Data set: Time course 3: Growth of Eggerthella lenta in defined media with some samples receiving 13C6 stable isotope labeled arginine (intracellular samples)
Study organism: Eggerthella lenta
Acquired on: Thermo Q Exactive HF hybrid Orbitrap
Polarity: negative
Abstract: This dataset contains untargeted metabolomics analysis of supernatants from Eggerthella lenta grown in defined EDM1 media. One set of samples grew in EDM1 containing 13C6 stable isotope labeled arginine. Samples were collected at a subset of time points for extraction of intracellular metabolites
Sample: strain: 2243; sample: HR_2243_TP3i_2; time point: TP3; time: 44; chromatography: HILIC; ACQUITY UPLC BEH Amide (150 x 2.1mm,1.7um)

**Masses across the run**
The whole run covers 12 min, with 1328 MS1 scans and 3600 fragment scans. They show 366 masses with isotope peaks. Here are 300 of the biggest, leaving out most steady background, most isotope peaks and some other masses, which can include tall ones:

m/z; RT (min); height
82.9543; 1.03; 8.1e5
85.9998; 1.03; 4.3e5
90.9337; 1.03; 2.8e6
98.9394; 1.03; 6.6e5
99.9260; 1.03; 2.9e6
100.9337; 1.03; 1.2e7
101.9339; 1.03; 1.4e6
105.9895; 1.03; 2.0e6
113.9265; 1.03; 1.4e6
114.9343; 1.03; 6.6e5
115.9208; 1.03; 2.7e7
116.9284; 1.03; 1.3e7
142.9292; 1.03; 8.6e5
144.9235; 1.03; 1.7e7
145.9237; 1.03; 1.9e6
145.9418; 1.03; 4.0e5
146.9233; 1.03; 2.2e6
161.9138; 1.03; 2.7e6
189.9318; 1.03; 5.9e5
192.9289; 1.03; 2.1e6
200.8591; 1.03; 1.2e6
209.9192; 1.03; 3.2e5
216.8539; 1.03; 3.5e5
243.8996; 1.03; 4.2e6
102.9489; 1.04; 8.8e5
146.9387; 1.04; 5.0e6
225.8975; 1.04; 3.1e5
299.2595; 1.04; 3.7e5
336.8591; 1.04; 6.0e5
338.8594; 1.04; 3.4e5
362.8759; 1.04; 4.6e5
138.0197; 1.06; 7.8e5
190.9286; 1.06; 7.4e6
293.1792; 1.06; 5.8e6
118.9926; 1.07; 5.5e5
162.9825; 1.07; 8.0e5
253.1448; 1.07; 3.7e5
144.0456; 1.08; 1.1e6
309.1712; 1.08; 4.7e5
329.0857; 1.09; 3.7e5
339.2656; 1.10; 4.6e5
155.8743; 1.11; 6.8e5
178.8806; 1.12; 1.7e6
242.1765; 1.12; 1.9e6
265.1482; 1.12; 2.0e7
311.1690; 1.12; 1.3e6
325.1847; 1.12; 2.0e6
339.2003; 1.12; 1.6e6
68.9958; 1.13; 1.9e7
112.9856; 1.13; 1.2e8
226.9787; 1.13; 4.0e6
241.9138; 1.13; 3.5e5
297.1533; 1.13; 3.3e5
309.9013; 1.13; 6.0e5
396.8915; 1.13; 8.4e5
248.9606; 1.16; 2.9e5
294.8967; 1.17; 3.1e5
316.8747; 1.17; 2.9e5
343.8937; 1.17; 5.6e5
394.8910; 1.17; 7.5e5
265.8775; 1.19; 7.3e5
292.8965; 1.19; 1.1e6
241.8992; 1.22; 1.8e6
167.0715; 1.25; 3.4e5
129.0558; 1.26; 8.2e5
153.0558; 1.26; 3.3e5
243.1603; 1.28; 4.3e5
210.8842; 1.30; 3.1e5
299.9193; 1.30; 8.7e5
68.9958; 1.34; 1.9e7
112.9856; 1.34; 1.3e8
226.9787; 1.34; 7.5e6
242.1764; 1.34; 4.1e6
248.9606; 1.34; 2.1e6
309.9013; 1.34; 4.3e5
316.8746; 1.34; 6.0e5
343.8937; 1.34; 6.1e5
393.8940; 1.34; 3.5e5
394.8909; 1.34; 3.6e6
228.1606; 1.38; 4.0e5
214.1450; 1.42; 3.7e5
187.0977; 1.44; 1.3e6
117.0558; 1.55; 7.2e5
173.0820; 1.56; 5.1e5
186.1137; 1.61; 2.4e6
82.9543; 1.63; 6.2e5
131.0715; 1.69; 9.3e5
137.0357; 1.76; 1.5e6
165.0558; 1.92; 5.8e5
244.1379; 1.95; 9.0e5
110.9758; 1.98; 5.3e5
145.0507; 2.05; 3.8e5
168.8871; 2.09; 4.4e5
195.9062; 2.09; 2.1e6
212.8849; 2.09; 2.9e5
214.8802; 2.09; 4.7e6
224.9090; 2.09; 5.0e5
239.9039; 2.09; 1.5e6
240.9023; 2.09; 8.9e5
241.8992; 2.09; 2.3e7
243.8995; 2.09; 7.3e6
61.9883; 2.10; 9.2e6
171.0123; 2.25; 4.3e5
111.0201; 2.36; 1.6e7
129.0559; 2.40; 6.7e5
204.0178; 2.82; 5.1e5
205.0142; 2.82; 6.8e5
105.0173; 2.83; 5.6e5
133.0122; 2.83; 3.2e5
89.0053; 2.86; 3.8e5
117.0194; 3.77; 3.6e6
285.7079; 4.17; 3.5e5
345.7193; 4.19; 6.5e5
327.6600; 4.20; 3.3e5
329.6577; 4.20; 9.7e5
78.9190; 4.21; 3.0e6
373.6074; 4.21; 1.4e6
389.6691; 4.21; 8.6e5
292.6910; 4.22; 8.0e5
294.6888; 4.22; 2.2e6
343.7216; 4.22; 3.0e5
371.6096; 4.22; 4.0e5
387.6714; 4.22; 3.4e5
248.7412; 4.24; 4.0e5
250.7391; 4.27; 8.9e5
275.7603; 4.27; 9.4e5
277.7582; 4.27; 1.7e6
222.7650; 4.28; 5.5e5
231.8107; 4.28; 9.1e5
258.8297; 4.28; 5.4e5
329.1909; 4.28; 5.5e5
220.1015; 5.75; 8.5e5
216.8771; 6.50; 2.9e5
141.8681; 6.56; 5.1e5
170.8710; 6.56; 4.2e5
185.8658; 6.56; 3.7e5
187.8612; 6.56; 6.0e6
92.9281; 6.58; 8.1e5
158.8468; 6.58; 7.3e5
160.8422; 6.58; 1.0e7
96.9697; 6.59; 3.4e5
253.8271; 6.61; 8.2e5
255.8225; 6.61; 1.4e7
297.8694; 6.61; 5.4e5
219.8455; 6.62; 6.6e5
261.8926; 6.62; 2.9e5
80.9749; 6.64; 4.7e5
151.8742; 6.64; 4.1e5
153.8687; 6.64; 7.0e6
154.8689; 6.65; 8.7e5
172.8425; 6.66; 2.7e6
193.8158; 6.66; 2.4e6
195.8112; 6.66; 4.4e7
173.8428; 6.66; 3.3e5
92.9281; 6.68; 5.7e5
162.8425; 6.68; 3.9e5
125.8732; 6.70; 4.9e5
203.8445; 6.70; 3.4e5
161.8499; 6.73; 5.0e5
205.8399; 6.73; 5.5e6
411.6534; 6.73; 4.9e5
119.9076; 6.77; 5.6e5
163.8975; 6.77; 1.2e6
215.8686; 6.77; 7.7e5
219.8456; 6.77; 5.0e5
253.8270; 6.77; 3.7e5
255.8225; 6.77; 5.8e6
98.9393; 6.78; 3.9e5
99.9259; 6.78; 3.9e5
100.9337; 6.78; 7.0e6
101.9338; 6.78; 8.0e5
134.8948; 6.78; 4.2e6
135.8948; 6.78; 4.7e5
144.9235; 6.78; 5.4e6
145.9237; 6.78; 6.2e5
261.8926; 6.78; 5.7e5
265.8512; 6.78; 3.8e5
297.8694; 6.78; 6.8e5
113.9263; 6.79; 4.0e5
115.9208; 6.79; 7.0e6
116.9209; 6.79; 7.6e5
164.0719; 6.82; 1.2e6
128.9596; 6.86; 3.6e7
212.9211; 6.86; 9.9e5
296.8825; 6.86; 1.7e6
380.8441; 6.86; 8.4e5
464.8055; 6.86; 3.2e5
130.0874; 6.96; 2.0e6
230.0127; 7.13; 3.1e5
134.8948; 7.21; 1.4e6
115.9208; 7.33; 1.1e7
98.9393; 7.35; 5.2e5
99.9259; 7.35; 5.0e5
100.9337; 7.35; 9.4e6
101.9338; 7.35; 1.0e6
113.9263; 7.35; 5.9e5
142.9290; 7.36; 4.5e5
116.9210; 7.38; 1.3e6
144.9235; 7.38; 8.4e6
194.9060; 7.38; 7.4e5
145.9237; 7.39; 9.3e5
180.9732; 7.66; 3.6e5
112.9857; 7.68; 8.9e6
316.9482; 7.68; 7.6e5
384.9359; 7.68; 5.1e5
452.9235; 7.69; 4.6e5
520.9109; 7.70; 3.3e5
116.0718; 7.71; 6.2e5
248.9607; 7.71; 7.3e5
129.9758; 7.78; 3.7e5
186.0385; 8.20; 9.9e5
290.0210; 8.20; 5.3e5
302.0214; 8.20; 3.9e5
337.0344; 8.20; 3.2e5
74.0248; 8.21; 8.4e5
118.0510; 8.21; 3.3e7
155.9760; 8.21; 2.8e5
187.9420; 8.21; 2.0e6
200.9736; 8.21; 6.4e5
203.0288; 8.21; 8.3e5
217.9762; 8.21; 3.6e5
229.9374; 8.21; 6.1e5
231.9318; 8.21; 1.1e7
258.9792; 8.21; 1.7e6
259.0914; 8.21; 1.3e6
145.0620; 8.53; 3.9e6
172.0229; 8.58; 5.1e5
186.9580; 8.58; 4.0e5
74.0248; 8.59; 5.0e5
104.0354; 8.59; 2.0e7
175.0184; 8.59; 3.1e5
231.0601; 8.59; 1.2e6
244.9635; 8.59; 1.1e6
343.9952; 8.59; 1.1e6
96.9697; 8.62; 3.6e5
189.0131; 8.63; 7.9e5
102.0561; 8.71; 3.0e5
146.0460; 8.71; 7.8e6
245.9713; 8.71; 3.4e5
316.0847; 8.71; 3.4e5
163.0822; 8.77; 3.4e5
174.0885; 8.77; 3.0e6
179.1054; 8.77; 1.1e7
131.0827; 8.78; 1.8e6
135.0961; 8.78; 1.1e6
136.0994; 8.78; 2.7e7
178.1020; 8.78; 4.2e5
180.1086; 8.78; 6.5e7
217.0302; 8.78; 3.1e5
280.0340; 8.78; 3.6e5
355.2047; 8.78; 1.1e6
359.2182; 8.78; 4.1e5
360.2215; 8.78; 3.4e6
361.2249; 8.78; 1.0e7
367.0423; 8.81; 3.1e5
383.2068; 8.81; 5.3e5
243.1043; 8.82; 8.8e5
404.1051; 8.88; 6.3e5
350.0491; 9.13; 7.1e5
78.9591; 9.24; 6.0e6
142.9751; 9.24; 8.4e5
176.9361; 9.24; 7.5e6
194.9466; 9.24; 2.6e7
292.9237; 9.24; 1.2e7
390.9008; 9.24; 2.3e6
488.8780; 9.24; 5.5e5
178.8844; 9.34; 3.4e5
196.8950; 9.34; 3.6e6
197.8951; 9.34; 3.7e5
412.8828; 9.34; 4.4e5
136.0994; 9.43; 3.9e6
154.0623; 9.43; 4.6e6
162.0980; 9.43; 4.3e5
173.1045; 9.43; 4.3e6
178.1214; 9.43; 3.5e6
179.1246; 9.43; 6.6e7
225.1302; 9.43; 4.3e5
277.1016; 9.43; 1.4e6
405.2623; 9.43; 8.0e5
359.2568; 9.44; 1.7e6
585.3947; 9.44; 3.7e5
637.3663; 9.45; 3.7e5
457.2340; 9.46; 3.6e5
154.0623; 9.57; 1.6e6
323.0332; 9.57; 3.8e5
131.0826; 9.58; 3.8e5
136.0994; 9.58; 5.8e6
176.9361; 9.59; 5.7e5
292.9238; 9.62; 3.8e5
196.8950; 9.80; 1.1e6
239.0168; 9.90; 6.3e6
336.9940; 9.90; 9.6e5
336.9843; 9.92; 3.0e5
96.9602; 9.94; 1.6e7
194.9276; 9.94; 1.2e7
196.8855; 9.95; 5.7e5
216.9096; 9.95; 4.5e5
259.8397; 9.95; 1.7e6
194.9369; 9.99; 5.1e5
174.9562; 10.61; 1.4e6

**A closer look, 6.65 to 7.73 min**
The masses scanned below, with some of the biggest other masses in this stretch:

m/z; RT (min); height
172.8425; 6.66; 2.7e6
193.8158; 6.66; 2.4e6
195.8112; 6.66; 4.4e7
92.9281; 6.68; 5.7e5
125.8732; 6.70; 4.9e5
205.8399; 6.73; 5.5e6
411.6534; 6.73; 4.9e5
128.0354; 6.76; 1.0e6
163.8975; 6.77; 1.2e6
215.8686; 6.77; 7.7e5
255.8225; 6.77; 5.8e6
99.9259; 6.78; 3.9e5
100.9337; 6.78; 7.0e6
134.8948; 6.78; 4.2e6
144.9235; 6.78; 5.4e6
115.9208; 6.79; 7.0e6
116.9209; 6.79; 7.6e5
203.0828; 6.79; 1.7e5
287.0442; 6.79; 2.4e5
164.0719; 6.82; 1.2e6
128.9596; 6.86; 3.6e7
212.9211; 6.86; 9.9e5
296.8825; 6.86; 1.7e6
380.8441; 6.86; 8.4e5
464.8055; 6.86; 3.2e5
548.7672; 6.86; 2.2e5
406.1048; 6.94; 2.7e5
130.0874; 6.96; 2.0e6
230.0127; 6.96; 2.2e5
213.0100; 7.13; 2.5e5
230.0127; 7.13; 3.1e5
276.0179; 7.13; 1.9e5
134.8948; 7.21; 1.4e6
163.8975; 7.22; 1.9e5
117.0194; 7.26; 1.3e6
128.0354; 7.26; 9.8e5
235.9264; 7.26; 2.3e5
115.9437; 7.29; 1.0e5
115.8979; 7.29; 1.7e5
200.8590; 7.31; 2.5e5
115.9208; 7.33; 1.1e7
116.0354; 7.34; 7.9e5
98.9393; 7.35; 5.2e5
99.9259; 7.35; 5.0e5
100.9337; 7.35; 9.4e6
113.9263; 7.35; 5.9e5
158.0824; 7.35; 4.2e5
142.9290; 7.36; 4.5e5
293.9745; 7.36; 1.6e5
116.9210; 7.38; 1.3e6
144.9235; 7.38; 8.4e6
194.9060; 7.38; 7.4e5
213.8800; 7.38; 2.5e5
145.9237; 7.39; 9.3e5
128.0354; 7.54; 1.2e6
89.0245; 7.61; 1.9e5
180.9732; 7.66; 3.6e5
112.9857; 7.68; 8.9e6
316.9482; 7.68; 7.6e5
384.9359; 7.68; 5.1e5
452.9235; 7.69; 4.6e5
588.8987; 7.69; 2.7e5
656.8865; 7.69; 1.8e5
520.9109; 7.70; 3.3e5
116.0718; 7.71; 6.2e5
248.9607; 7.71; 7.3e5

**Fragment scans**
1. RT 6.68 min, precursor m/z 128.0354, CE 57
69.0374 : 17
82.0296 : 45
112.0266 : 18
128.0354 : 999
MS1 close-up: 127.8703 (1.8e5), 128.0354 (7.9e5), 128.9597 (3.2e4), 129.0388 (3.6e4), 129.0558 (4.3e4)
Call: Composition C5H6NO3-; not identified further.
Peaks:
82.0296: C4H4NO- (CH2O2 lost)
128.0354: C5H6NO3- (precursor)

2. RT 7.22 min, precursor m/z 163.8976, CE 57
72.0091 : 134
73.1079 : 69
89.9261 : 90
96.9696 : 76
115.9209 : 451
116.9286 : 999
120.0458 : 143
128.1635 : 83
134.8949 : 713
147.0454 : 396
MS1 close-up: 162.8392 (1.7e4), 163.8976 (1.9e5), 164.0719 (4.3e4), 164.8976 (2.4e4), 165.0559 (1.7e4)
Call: Likely inorganic or metal-containing ion.

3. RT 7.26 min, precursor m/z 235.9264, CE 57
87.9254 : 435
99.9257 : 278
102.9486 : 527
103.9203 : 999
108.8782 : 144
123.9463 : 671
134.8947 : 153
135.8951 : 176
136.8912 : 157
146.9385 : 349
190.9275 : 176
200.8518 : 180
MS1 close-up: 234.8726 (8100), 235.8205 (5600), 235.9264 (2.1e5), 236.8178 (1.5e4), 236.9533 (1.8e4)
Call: Likely inorganic or metal-containing ion.

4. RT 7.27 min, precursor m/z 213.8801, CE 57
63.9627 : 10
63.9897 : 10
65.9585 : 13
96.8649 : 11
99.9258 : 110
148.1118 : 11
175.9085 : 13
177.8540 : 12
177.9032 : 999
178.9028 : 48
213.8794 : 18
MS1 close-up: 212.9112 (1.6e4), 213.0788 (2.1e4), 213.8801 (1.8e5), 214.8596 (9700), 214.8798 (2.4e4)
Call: Likely inorganic or metal-containing ion.

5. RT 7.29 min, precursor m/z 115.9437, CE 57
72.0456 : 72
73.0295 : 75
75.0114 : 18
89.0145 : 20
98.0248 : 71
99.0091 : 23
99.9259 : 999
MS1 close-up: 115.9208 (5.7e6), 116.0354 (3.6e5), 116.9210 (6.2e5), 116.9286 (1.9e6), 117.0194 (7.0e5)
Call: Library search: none. No formula scored well. The spectrum may be mixed.

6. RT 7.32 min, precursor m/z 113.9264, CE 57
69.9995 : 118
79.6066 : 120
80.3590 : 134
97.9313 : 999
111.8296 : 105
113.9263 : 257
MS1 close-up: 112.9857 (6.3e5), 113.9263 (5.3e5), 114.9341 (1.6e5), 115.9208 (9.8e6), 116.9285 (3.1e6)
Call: Likely inorganic or metal-containing ion. This scan alone may not settle the call.

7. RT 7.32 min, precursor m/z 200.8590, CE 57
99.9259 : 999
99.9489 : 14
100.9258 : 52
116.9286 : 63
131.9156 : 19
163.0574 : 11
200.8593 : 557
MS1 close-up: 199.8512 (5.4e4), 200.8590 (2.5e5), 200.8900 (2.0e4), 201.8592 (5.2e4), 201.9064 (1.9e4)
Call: Likely inorganic or metal-containing ion.

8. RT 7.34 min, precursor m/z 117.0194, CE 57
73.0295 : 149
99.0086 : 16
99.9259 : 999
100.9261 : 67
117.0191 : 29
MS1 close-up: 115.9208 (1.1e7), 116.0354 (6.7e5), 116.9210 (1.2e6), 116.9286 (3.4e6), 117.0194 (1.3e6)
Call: Composition C4H5O4-; not identified further. The spectrum may be mixed.

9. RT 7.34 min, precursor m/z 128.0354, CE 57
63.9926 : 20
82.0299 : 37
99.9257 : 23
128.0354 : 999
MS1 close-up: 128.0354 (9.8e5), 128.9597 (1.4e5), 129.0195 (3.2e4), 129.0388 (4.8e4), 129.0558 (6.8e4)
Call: Composition C5H6NO3-; not identified further.

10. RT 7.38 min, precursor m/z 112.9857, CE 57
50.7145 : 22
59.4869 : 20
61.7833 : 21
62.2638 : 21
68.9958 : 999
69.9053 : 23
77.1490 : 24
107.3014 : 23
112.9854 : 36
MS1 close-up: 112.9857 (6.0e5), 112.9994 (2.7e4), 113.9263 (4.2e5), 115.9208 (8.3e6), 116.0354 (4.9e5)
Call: Tentatively Trifluoroacetic acid, O=C(O)C(F)(F)F (C2HF3O2, [M-H]-). Class: Carboxylic acids and derivatives. This scan alone may not settle the call.
Peaks:
68.9958: CF3- (CO2 lost)
112.9854: C2F3O2- (precursor)
Possible structures for C2HF3O2 [M-H]- (probability):
Trifluoroacetic acid, O=C(O)C(F)(F)F, p=69%
2,2-difluoro-2-hydroxyacetyl fluoride, O=C(F)C(O)(F)F, p=3%
none of these, p=28%

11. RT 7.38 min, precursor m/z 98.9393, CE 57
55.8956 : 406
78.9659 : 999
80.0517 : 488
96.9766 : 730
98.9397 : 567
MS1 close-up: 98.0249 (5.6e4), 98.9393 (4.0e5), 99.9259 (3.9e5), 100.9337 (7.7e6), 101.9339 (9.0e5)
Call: Likely inorganic or metal-containing ion.

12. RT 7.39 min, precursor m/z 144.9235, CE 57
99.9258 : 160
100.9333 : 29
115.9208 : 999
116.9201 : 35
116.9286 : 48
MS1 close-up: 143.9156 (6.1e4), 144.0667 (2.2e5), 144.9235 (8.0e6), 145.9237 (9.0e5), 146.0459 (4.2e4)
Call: Likely inorganic or metal-containing ion.

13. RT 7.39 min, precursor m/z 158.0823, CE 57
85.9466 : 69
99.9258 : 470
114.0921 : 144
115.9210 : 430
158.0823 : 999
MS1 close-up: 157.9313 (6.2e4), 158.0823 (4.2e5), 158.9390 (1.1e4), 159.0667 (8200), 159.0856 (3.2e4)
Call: Likely inorganic or metal-containing ion.

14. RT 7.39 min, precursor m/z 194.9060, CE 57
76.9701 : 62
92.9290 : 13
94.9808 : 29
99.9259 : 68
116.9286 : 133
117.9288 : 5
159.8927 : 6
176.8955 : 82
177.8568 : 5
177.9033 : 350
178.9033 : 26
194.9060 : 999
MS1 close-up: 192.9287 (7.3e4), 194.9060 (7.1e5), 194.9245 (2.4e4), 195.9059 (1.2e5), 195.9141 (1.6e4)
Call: Likely inorganic or metal-containing ion.

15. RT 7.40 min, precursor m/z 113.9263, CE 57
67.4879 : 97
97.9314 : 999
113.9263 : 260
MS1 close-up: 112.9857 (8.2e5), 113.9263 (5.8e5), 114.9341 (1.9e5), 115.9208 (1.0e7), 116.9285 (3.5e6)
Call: Likely inorganic or metal-containing ion. This scan alone may not settle the call.

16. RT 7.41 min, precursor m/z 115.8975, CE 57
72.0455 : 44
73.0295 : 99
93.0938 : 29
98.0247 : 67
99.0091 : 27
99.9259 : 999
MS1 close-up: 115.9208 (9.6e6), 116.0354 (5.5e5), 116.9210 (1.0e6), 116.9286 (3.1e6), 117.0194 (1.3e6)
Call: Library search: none. No formula scored well. The spectrum may be mixed.

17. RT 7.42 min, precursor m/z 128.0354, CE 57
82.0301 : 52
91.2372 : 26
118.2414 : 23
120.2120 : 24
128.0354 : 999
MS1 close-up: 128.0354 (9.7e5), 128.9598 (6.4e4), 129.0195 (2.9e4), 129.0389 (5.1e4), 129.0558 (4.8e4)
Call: Composition C5H6NO3-; not identified further. This scan alone may not settle the call.

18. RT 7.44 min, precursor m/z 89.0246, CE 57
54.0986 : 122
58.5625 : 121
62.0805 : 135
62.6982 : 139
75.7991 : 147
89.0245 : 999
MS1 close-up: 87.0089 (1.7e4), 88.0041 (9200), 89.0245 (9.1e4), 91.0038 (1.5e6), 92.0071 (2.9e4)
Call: Composition C3H5O3-; not identified further. This scan alone may not settle the call.

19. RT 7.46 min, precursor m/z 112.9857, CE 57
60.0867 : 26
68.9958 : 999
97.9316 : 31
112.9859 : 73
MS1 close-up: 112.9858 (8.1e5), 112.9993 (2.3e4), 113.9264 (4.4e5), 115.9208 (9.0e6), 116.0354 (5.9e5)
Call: [M-H]- of C2HF3O2, probably Trifluoroacetic acid, O=C(O)C(F)(F)F.
Peaks:
68.9958: CF3- (CO2 lost)
112.9859: C2F3O2- (precursor)
Possible structures for C2HF3O2 [M-H]- (probability):
Trifluoroacetic acid, O=C(O)C(F)(F)F, p=73%
2,2-difluoro-2-hydroxyacetyl fluoride, O=C(F)C(O)(F)F, p=4%
none of these, p=23%

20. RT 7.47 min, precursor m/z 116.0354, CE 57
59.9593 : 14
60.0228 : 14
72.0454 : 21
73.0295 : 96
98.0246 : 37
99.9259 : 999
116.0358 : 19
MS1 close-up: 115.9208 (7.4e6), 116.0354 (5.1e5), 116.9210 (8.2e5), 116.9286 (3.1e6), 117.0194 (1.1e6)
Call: Composition C4H6NO3-; not identified further. Much of the strong signal is not assigned to this ion. The spectrum may be mixed.

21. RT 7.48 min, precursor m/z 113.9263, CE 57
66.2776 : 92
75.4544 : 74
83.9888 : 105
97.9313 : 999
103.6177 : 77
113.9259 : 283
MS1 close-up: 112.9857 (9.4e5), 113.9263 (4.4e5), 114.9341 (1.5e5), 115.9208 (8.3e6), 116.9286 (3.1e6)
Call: Likely inorganic or metal-containing ion. This scan alone may not settle the call.

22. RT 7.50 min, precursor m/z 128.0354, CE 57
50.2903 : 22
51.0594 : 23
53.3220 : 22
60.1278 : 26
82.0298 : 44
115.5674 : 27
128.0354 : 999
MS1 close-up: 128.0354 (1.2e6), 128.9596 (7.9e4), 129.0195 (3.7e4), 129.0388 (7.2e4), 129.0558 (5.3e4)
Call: Composition C5H6NO3-; not identified further. This scan alone may not settle the call.

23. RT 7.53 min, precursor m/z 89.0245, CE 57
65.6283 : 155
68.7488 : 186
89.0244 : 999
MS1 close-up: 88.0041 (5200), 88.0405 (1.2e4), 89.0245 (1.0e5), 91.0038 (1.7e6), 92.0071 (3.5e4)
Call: Composition C3H5O3-; not identified further. This scan alone may not settle the call.

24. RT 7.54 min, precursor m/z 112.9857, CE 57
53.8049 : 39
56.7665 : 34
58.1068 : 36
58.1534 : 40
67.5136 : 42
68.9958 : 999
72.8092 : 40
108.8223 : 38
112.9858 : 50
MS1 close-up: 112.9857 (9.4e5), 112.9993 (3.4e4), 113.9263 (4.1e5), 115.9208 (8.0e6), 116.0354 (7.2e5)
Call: Tentatively Trifluoroacetic acid, O=C(O)C(F)(F)F (C2HF3O2, [M-H]-). Class: Carboxylic acids and derivatives. This scan alone may not settle the call.
Peaks:
68.9958: CF3- (CO2 lost)
112.9858: C2F3O2- (precursor)
Possible structures for C2HF3O2 [M-H]- (probability):
Trifluoroacetic acid, O=C(O)C(F)(F)F, p=55%
2,2-difluoro-2-hydroxyacetyl fluoride, O=C(F)C(O)(F)F, p=8%
none of these, p=37%

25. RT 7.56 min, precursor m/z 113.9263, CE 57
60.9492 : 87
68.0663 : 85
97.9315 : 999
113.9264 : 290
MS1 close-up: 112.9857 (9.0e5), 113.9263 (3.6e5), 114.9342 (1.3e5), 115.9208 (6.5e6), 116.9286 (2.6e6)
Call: Likely inorganic or metal-containing ion. This scan alone may not settle the call.

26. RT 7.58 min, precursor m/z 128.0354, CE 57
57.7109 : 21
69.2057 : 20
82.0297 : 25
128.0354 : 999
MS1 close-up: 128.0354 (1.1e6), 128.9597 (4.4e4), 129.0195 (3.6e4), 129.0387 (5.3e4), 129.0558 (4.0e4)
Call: Composition C5H6NO3-; not identified further. This scan alone may not settle the call.

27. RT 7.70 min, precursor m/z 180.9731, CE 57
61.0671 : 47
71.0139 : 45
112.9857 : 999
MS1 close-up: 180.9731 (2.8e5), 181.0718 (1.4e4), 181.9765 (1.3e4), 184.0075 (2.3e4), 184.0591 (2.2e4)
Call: This mass peaks at the same time as that of scan 19, and together they fit one molecule, C2HF3O2, as [M-H]- there and [M-H+HCOONa]- here. That would make the ion C3HF3NaO4-.
Peaks:
112.9857: C2F3O2- (CHNaO2 lost)

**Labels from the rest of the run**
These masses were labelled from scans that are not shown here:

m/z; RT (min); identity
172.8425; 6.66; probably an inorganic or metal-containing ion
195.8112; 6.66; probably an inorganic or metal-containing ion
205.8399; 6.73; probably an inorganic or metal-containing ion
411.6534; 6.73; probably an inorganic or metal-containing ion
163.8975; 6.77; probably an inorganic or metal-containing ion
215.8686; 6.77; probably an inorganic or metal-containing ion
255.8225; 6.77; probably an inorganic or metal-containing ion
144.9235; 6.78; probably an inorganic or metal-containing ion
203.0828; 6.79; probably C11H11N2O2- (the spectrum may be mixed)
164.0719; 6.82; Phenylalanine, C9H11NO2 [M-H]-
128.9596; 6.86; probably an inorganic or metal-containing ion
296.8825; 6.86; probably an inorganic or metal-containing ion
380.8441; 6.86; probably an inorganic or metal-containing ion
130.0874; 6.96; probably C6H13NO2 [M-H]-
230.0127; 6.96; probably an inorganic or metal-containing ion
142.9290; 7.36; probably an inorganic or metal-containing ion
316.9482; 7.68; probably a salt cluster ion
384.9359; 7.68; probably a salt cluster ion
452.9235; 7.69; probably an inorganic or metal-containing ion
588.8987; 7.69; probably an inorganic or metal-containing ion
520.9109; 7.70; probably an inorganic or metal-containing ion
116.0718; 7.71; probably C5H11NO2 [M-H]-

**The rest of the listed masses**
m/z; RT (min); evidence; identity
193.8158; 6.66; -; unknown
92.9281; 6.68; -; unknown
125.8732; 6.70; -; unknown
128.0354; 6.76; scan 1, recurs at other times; C5H6NO3- (perhaps background, or a peak's tail)
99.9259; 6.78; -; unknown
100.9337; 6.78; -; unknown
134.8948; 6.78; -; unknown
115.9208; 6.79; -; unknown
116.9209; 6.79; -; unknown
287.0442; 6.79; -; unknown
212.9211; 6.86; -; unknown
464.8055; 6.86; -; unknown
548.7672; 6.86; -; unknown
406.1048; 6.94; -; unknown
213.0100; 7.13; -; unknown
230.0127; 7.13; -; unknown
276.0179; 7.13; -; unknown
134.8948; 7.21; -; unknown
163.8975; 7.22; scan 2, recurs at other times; probably an inorganic or metal-containing ion (perhaps background, or a peak's tail)
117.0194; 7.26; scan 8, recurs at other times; probably C4H5O4- (the spectrum may be mixed) (perhaps background, or a peak's tail)
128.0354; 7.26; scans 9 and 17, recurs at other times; probably C5H6NO3- (perhaps background, or a peak's tail)
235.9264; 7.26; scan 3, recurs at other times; probably an inorganic or metal-containing ion (perhaps background, or a peak's tail)
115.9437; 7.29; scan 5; unknown
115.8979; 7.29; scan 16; unknown
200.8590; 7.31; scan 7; probably an inorganic or metal-containing ion
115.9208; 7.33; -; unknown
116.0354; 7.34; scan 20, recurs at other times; probably C4H6NO3- (the spectrum may be mixed) (perhaps background, or a peak's tail)
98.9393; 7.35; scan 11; probably an inorganic or metal-containing ion
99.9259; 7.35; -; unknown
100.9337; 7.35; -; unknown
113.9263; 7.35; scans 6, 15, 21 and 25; probably an inorganic or metal-containing ion
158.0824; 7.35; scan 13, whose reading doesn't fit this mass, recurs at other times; unknown (perhaps background, or a peak's tail)
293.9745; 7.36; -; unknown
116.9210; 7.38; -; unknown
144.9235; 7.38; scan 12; probably an inorganic or metal-containing ion
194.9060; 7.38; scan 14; probably an inorganic or metal-containing ion
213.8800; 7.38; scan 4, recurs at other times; probably an inorganic or metal-containing ion (perhaps background, or a peak's tail)
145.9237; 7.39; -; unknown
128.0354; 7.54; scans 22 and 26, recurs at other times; probably C5H6NO3- (perhaps background, or a peak's tail)
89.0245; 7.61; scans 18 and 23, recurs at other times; probably C3H5O3- (perhaps background, or a peak's tail)
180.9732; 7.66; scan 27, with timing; probably [M-H+HCOONa]- of the molecule that gives 112.9857 (likely Trifluoroacetic acid), usually a lab contaminant
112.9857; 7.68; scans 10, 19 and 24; likely Trifluoroacetic acid, C2HF3O2 [M-H]-, usually a lab contaminant
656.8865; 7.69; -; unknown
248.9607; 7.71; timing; probably [2M+Na-2H]- of the molecule that gives 112.9857 (likely Trifluoroacetic acid), usually a lab contaminant

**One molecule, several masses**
- At 7.68 min, 3 masses probably come from one molecule, likely Trifluoroacetic acid (C2HF3O2), usually a lab contaminant: 112.9857 [M-H]-, 180.9732 [M-H+HCOONa]- and 248.9607 [2M+Na-2H]-.